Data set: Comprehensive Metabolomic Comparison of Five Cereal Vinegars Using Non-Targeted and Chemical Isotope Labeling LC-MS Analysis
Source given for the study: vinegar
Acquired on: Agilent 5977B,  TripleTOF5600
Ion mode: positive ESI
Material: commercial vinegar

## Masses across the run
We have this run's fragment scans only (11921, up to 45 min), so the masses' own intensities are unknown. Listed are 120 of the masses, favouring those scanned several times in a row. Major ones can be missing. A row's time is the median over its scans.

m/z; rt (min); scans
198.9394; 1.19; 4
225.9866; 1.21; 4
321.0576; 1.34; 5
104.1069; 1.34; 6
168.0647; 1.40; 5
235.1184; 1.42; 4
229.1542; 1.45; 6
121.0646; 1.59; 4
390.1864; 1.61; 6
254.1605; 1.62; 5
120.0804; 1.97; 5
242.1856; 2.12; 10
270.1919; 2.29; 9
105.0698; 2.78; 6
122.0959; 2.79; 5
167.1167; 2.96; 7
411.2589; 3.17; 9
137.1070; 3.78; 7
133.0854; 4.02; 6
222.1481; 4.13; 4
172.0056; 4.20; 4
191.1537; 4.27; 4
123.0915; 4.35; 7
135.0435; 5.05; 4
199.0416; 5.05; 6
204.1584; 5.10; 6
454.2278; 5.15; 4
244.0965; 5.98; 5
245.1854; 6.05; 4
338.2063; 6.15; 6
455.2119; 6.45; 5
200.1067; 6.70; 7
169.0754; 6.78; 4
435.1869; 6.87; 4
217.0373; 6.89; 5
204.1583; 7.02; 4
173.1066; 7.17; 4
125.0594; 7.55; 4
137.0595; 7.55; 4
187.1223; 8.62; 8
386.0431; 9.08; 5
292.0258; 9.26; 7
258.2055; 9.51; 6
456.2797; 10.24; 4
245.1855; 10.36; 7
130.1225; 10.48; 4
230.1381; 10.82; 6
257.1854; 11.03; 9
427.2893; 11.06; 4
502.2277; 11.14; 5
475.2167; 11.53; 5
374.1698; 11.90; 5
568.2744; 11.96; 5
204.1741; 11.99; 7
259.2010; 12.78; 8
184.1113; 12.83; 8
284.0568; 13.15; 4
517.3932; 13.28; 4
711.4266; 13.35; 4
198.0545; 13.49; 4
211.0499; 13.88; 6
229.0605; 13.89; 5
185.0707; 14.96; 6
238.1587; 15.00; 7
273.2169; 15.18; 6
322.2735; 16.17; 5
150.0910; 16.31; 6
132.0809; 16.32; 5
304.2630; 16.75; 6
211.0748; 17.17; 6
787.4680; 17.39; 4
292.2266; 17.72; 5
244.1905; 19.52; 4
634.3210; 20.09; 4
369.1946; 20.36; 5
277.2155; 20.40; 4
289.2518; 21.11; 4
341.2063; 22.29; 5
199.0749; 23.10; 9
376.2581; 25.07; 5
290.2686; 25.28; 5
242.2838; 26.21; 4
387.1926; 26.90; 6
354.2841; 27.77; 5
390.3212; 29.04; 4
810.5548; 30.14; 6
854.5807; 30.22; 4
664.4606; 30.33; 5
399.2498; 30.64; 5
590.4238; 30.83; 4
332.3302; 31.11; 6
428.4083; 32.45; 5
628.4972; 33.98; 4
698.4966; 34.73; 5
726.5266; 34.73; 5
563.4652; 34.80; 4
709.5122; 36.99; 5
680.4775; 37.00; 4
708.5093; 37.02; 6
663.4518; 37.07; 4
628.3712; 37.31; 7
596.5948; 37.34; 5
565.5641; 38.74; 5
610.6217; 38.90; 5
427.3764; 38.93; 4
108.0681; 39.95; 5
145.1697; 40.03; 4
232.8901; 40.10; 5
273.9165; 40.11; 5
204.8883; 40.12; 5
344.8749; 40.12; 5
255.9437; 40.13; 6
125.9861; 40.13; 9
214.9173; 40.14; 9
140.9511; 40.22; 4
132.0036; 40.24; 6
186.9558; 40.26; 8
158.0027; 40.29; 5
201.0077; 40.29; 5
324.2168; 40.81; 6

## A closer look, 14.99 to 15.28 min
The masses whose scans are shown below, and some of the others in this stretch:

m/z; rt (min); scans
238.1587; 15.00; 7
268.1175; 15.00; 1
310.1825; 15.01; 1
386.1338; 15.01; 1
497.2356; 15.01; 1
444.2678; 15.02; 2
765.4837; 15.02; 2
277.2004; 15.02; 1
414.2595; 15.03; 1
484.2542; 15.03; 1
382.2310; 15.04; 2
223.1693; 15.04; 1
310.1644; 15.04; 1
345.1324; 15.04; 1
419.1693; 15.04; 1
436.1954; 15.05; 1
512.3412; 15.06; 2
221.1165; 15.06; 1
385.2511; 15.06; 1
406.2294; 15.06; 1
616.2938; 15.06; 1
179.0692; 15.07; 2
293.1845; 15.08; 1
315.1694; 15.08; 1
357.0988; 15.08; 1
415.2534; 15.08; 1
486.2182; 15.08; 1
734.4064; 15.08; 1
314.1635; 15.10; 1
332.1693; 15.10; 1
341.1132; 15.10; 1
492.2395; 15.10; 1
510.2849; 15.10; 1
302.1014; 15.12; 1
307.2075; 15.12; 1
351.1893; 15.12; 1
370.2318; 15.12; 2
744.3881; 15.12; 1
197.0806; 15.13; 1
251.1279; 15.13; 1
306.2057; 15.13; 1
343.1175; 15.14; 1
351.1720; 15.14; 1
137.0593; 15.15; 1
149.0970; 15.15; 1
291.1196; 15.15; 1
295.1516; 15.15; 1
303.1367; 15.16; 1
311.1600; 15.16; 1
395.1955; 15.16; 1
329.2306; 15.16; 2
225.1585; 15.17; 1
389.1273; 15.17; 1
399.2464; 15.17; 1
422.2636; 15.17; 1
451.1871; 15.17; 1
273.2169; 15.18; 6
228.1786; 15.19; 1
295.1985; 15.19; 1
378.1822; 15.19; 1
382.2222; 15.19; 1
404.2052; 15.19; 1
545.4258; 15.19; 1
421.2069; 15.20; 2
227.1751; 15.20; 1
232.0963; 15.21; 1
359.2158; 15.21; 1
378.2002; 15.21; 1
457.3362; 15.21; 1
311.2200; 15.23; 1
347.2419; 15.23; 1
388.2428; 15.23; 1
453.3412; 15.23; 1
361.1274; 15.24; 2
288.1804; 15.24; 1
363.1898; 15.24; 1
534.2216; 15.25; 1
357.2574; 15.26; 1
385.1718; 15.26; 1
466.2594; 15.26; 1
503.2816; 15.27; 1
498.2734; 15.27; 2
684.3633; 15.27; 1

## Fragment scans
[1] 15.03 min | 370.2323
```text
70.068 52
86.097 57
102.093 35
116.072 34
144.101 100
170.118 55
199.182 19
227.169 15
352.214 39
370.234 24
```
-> Fragments with one fitting formula: 116.072 C5H10NO2+, 86.097 C5H12N+. Often a marker: 86.097 (leucine or isoleucine immonium); isomers are possible.

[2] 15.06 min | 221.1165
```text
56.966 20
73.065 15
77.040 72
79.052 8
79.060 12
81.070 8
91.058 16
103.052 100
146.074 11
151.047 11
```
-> Ion formula probably C13H17O3+. This spectrum alone may not be enough to confirm it. Some main peaks are unassigned, so the spectrum may be mixed.

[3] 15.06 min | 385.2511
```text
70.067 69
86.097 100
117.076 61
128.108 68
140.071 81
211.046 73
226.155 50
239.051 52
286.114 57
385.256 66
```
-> Fragments with one fitting formula: 128.108 C7H14NO+, 86.097 C5H12N+. Often a marker: 86.097 (leucine or isoleucine immonium); isomers are possible.

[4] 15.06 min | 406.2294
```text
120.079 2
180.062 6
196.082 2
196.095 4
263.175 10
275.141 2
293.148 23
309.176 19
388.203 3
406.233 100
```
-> Ion C19H33N3NaO5+, likely [M+Na]+ of C19H33N3O5; structure open. A better scan would help confirm this. (p = 0.87).
Peaks: 120.079 = C6H11NNa+; 180.062 = C4H10N3O5+; 196.095 = C8H15NNaO3+; 263.175 = C15H23N2O2+; 406.233 = C19H33N3NaO5+ precursor

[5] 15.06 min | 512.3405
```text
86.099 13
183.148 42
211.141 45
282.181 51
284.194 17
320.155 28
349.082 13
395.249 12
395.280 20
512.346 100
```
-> Ion C25H46N5O6+, likely [M+H]+ of C25H45N5O6; structure open. A better scan would help confirm this. (p = 0.92).
Peaks: 211.141 = C6H19N4O4+; 282.181 = C14H24N3O3+; 284.194 = C9H26N5O5+; 320.155 = C11H22N5O6+; 512.346 = C25H46N5O6+ precursor

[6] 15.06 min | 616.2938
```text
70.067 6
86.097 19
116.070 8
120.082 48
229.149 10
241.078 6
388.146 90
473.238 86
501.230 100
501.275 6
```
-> Fragments with one fitting formula: 120.082 C8H10N+, 116.070 C5H10NO2+, 86.097 C5H12N+. Often a marker: 120.082 (phenylalanine immonium), 86.097 (leucine or isoleucine immonium); isomers are possible.

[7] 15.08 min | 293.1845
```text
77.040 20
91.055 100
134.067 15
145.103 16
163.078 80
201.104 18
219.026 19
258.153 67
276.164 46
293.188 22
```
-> Ion C16H25N2O3+, likely [M+H]+ of C16H24N2O3; structure open.

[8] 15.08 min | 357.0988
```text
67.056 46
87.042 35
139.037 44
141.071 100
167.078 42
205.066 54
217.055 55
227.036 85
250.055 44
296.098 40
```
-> Fragments with one fitting formula: 141.071 C11H9+.

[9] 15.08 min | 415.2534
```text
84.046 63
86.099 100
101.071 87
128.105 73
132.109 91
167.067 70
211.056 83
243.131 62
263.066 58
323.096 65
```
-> Fragments with one fitting formula: 101.071 C4H9N2O+.

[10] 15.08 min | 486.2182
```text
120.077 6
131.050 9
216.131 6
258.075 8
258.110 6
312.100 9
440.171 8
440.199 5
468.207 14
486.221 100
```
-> Ranked ion formulas (unconfirmed): C26H30F2N3O4+ 0.24.

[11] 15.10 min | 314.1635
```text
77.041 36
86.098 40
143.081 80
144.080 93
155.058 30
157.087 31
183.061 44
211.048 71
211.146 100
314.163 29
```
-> No annotation.

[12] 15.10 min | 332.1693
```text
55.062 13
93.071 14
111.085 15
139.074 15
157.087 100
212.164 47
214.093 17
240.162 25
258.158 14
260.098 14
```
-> Fragments with one fitting formula: 93.071 C7H9+.

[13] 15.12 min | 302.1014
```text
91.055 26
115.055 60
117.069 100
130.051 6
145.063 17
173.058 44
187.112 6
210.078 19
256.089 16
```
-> Ion formula C16H16NO5+; adduct and structure open. (p = 0.94).
Peaks: 91.055 = C7H7+; 115.055 = C9H7+; 117.069 = C9H9+; 130.051 = C5H8NO3+; 187.112 = C13H15O+; 210.078 = C10H12NO4+ (C6H4O lost)

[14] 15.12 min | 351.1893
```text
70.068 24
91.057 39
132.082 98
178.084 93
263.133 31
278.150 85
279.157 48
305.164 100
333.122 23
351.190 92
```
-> Ion formula probably C18H27N2O5+. Another ion of the same compound would help confirm this. (p = 0.73).
Peaks: 132.082 = C9H10N+; 263.133 = C18H17NO+•; 278.150 = C16H22O4+•; 305.164 = C17H23NO4+•; 351.190 = C18H27N2O5+ precursor

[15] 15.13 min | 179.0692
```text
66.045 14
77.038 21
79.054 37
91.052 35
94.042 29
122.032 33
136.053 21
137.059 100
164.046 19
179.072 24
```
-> Ion C10H11O3+, likely [M+H]+ of C10H10O3; structure open. (p = 0.97).
Peaks: 77.038 = C6H5+; 79.054 = C6H7+; 94.042 = C6H6O+•; 136.053 = C8H8O2+•; 137.059 = C8H9O2+ (C2H2O lost); 164.046 = C9H8O3+•; 179.072 = C10H11O3+ precursor

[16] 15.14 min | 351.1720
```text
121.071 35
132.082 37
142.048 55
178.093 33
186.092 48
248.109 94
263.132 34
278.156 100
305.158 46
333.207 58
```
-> Fragments with one fitting formula: 132.082 C9H10N+.

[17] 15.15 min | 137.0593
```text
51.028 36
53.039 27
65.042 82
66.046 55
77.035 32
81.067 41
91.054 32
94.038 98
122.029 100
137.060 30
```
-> Ion formula probably C8H9O2+. Some main peaks are unassigned, so the spectrum may be mixed.

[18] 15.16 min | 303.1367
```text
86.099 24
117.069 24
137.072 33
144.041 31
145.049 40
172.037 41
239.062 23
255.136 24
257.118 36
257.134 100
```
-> Ion formula probably C13H23N2O4S+. (p = 0.57).
Peaks: 117.069 = C9H9+; 145.049 = C6H9O4+; 239.062 = C11H13NO3S+•; 257.134 = C12H21N2O2S+ (CH2O2 lost)

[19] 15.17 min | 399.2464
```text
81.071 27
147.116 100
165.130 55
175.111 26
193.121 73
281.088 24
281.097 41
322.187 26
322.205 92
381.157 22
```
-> Ion formula probably C20H35N2O6+. Another ion of the same compound would help confirm this.

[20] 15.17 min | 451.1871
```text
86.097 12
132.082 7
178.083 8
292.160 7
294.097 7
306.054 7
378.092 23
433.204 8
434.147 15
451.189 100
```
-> Fragments with one fitting formula: 86.097 C5H12N+. Often a marker: 86.097 (leucine or isoleucine immonium); isomers are possible.

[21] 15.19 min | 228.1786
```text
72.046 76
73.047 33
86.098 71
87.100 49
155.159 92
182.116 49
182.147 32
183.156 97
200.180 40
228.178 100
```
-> Ion formula C12H23N2O2+; adduct and structure open. The selected precursor is its M+1 isotope peak.

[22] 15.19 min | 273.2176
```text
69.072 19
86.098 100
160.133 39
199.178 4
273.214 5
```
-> Ion C14H29N2O3+, likely [M+H]+ of C14H28N2O3; structure open. (p = 0.99). Class: Carboxylic acids and derivatives.
Peaks: 86.098 = C5H12N+; 160.133 = C8H18NO2+

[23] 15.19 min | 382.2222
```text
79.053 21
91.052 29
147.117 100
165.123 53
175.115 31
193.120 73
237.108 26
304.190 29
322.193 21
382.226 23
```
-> Ion formula probably C20H32NO6+. Another ion of the same compound would help confirm this.

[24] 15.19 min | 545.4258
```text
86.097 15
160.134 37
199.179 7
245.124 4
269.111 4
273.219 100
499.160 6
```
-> Elutes with scan 22, and together they fit one molecule, C14H28N2O3, as [M+H]+ there and [2M+H]+ here. That would make the ion C28H57N4O6+.
Peaks: 86.097 = C5H12N+; 160.134 = C8H18NO2+; 245.124 = C9H17N4O4+; 273.219 = C14H29N2O3+

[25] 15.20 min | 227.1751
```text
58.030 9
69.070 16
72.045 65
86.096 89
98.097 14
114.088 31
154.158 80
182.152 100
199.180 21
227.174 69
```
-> Ion C12H23N2O2+, likely [M+H]+ of C12H22N2O2; structure open.

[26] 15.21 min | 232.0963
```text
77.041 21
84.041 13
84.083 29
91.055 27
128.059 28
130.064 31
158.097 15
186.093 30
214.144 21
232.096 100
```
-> Ion C13H14NO3+, likely [M+H]+ of C13H13NO3; structure open.

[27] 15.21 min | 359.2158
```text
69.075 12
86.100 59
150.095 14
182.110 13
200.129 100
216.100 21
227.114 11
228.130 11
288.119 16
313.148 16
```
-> Ion formula probably C17H31N2O6+. (p = 0.54).
Peaks: 182.110 = C14H14+•; 200.129 = C10H18NO3+; 227.114 = C11H17NO4+•

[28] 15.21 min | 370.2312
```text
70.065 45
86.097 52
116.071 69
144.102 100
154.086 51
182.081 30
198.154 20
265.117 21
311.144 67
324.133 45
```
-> Fragments with one fitting formula: 116.071 C5H10NO2+, 86.097 C5H12N+, 70.065 C4H8N+. Often a marker: 86.097 (leucine or isoleucine immonium), 70.065 (proline immonium); isomers are possible.

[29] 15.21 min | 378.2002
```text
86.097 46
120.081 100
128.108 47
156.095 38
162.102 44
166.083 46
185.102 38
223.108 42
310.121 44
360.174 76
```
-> Ion formula probably C19H28N3O5+. Another ion of the same compound would help confirm this. (p = 0.65).
Peaks: 86.097 = C5H12N+; 120.081 = C8H10N+; 128.108 = C7H14NO+; 162.102 = C9H12N3+; 166.083 = C4H12N3O4+; 223.108 = C11H15N2O3+

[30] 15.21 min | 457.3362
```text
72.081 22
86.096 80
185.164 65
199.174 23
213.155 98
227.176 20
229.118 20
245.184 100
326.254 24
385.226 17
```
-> Ion formula probably C23H45N4O5+.

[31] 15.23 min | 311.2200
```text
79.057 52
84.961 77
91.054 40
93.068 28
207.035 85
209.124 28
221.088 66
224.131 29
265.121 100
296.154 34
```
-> Fragments with one fitting formula: 91.054 C7H7+. Often a marker: 91.054 (benzyl or tropylium); isomers are possible.

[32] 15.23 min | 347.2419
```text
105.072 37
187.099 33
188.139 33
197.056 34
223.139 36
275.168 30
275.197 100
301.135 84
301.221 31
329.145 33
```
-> Not annotated.

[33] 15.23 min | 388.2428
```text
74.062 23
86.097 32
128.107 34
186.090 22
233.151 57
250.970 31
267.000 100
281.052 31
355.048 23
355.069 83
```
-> Fragments with one fitting formula: 86.097 C5H12N+.

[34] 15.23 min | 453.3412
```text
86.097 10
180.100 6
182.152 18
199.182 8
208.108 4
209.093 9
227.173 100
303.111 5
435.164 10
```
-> Ion formula C24H45N4O4+; adduct and structure open.

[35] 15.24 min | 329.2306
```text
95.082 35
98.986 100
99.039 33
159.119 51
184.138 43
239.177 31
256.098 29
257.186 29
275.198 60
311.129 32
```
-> Unknown.

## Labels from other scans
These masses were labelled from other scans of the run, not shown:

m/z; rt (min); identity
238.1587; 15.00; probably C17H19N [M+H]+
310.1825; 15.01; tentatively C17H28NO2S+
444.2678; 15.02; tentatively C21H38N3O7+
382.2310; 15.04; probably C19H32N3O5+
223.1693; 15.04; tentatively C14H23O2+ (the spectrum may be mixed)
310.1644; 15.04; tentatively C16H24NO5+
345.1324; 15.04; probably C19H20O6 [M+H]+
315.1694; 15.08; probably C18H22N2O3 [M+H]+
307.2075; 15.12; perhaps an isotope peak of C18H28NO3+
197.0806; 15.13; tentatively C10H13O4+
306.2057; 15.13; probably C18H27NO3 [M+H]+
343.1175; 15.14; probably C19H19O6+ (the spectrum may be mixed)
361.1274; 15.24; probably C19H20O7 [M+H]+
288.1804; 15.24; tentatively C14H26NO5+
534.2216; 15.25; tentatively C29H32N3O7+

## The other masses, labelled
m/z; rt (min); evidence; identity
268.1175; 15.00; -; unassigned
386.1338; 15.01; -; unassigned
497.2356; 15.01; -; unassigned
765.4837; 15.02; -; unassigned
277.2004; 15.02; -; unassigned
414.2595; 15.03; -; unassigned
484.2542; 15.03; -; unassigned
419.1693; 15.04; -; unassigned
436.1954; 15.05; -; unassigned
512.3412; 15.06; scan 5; probably C25H45N5O6 [M+H]+
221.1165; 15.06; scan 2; tentatively C13H17O3+ (the spectrum may be mixed)
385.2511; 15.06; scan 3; unassigned
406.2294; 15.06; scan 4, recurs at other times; probably C19H33N3O5 [M+Na]+ (perhaps background, or a peak's tail)
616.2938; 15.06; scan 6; unassigned
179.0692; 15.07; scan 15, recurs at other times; probably C10H10O3 [M+H]+ (perhaps background, or a peak's tail)
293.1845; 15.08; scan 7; probably C16H24N2O3 [M+H]+
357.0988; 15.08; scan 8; unassigned
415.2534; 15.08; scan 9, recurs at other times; unassigned (perhaps background, or a peak's tail)
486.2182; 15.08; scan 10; unassigned
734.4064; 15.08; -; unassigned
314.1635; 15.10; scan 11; unassigned
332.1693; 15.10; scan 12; unassigned
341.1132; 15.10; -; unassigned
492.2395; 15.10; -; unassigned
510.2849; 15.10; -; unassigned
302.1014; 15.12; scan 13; C16H16NO5+
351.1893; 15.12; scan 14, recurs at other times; tentatively C18H27N2O5+ (perhaps background, or a peak's tail)
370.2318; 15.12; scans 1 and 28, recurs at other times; unassigned (perhaps background, or a peak's tail)
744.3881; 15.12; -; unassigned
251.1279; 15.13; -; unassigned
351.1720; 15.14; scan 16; unassigned
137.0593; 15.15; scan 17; tentatively C8H9O2+ (the spectrum may be mixed)
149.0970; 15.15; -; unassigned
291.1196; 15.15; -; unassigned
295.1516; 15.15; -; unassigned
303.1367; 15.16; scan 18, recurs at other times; tentatively C13H23N2O4S+ (perhaps background, or a peak's tail)
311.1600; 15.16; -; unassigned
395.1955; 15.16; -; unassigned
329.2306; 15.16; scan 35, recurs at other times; unassigned (perhaps background, or a peak's tail)
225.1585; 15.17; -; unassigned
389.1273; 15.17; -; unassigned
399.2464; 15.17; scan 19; tentatively C20H35N2O6+
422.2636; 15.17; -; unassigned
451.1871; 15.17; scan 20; unassigned
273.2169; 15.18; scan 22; probably C14H28N2O3 [M+H]+
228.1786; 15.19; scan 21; perhaps an isotope peak of C12H23N2O2+
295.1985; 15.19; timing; probably [M+Na]+ of the molecule that gives 273.2169 (C14H28N2O3)
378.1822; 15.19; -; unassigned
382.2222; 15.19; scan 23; tentatively C20H32NO6+
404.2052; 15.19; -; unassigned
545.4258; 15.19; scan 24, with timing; probably [2M+H]+ of the molecule that gives 273.2169 (C14H28N2O3)
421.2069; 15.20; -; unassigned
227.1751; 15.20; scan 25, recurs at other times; probably C12H22N2O2 [M+H]+ (perhaps background, or a peak's tail)
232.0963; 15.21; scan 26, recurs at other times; probably C13H13NO3 [M+H]+ (perhaps background, or a peak's tail)
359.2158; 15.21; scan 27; tentatively C17H31N2O6+
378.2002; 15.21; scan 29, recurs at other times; tentatively C19H28N3O5+ (perhaps background, or a peak's tail)
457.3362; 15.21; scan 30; tentatively C23H45N4O5+
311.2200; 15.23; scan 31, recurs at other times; unassigned (perhaps background, or a peak's tail)
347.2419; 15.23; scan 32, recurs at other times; unassigned (perhaps background, or a peak's tail)
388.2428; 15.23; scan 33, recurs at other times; unassigned (perhaps background, or a peak's tail)
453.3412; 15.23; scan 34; probably C24H45N4O4+
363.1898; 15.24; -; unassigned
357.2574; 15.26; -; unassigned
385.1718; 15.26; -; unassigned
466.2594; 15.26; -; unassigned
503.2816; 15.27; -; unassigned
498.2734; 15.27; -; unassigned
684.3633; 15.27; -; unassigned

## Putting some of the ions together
- At 15.18 min, 3 masses probably come from one molecule, C14H28N2O3: 273.2169 [M+H]+, 295.1985 [M+Na]+ and 545.4258 [2M+H]+.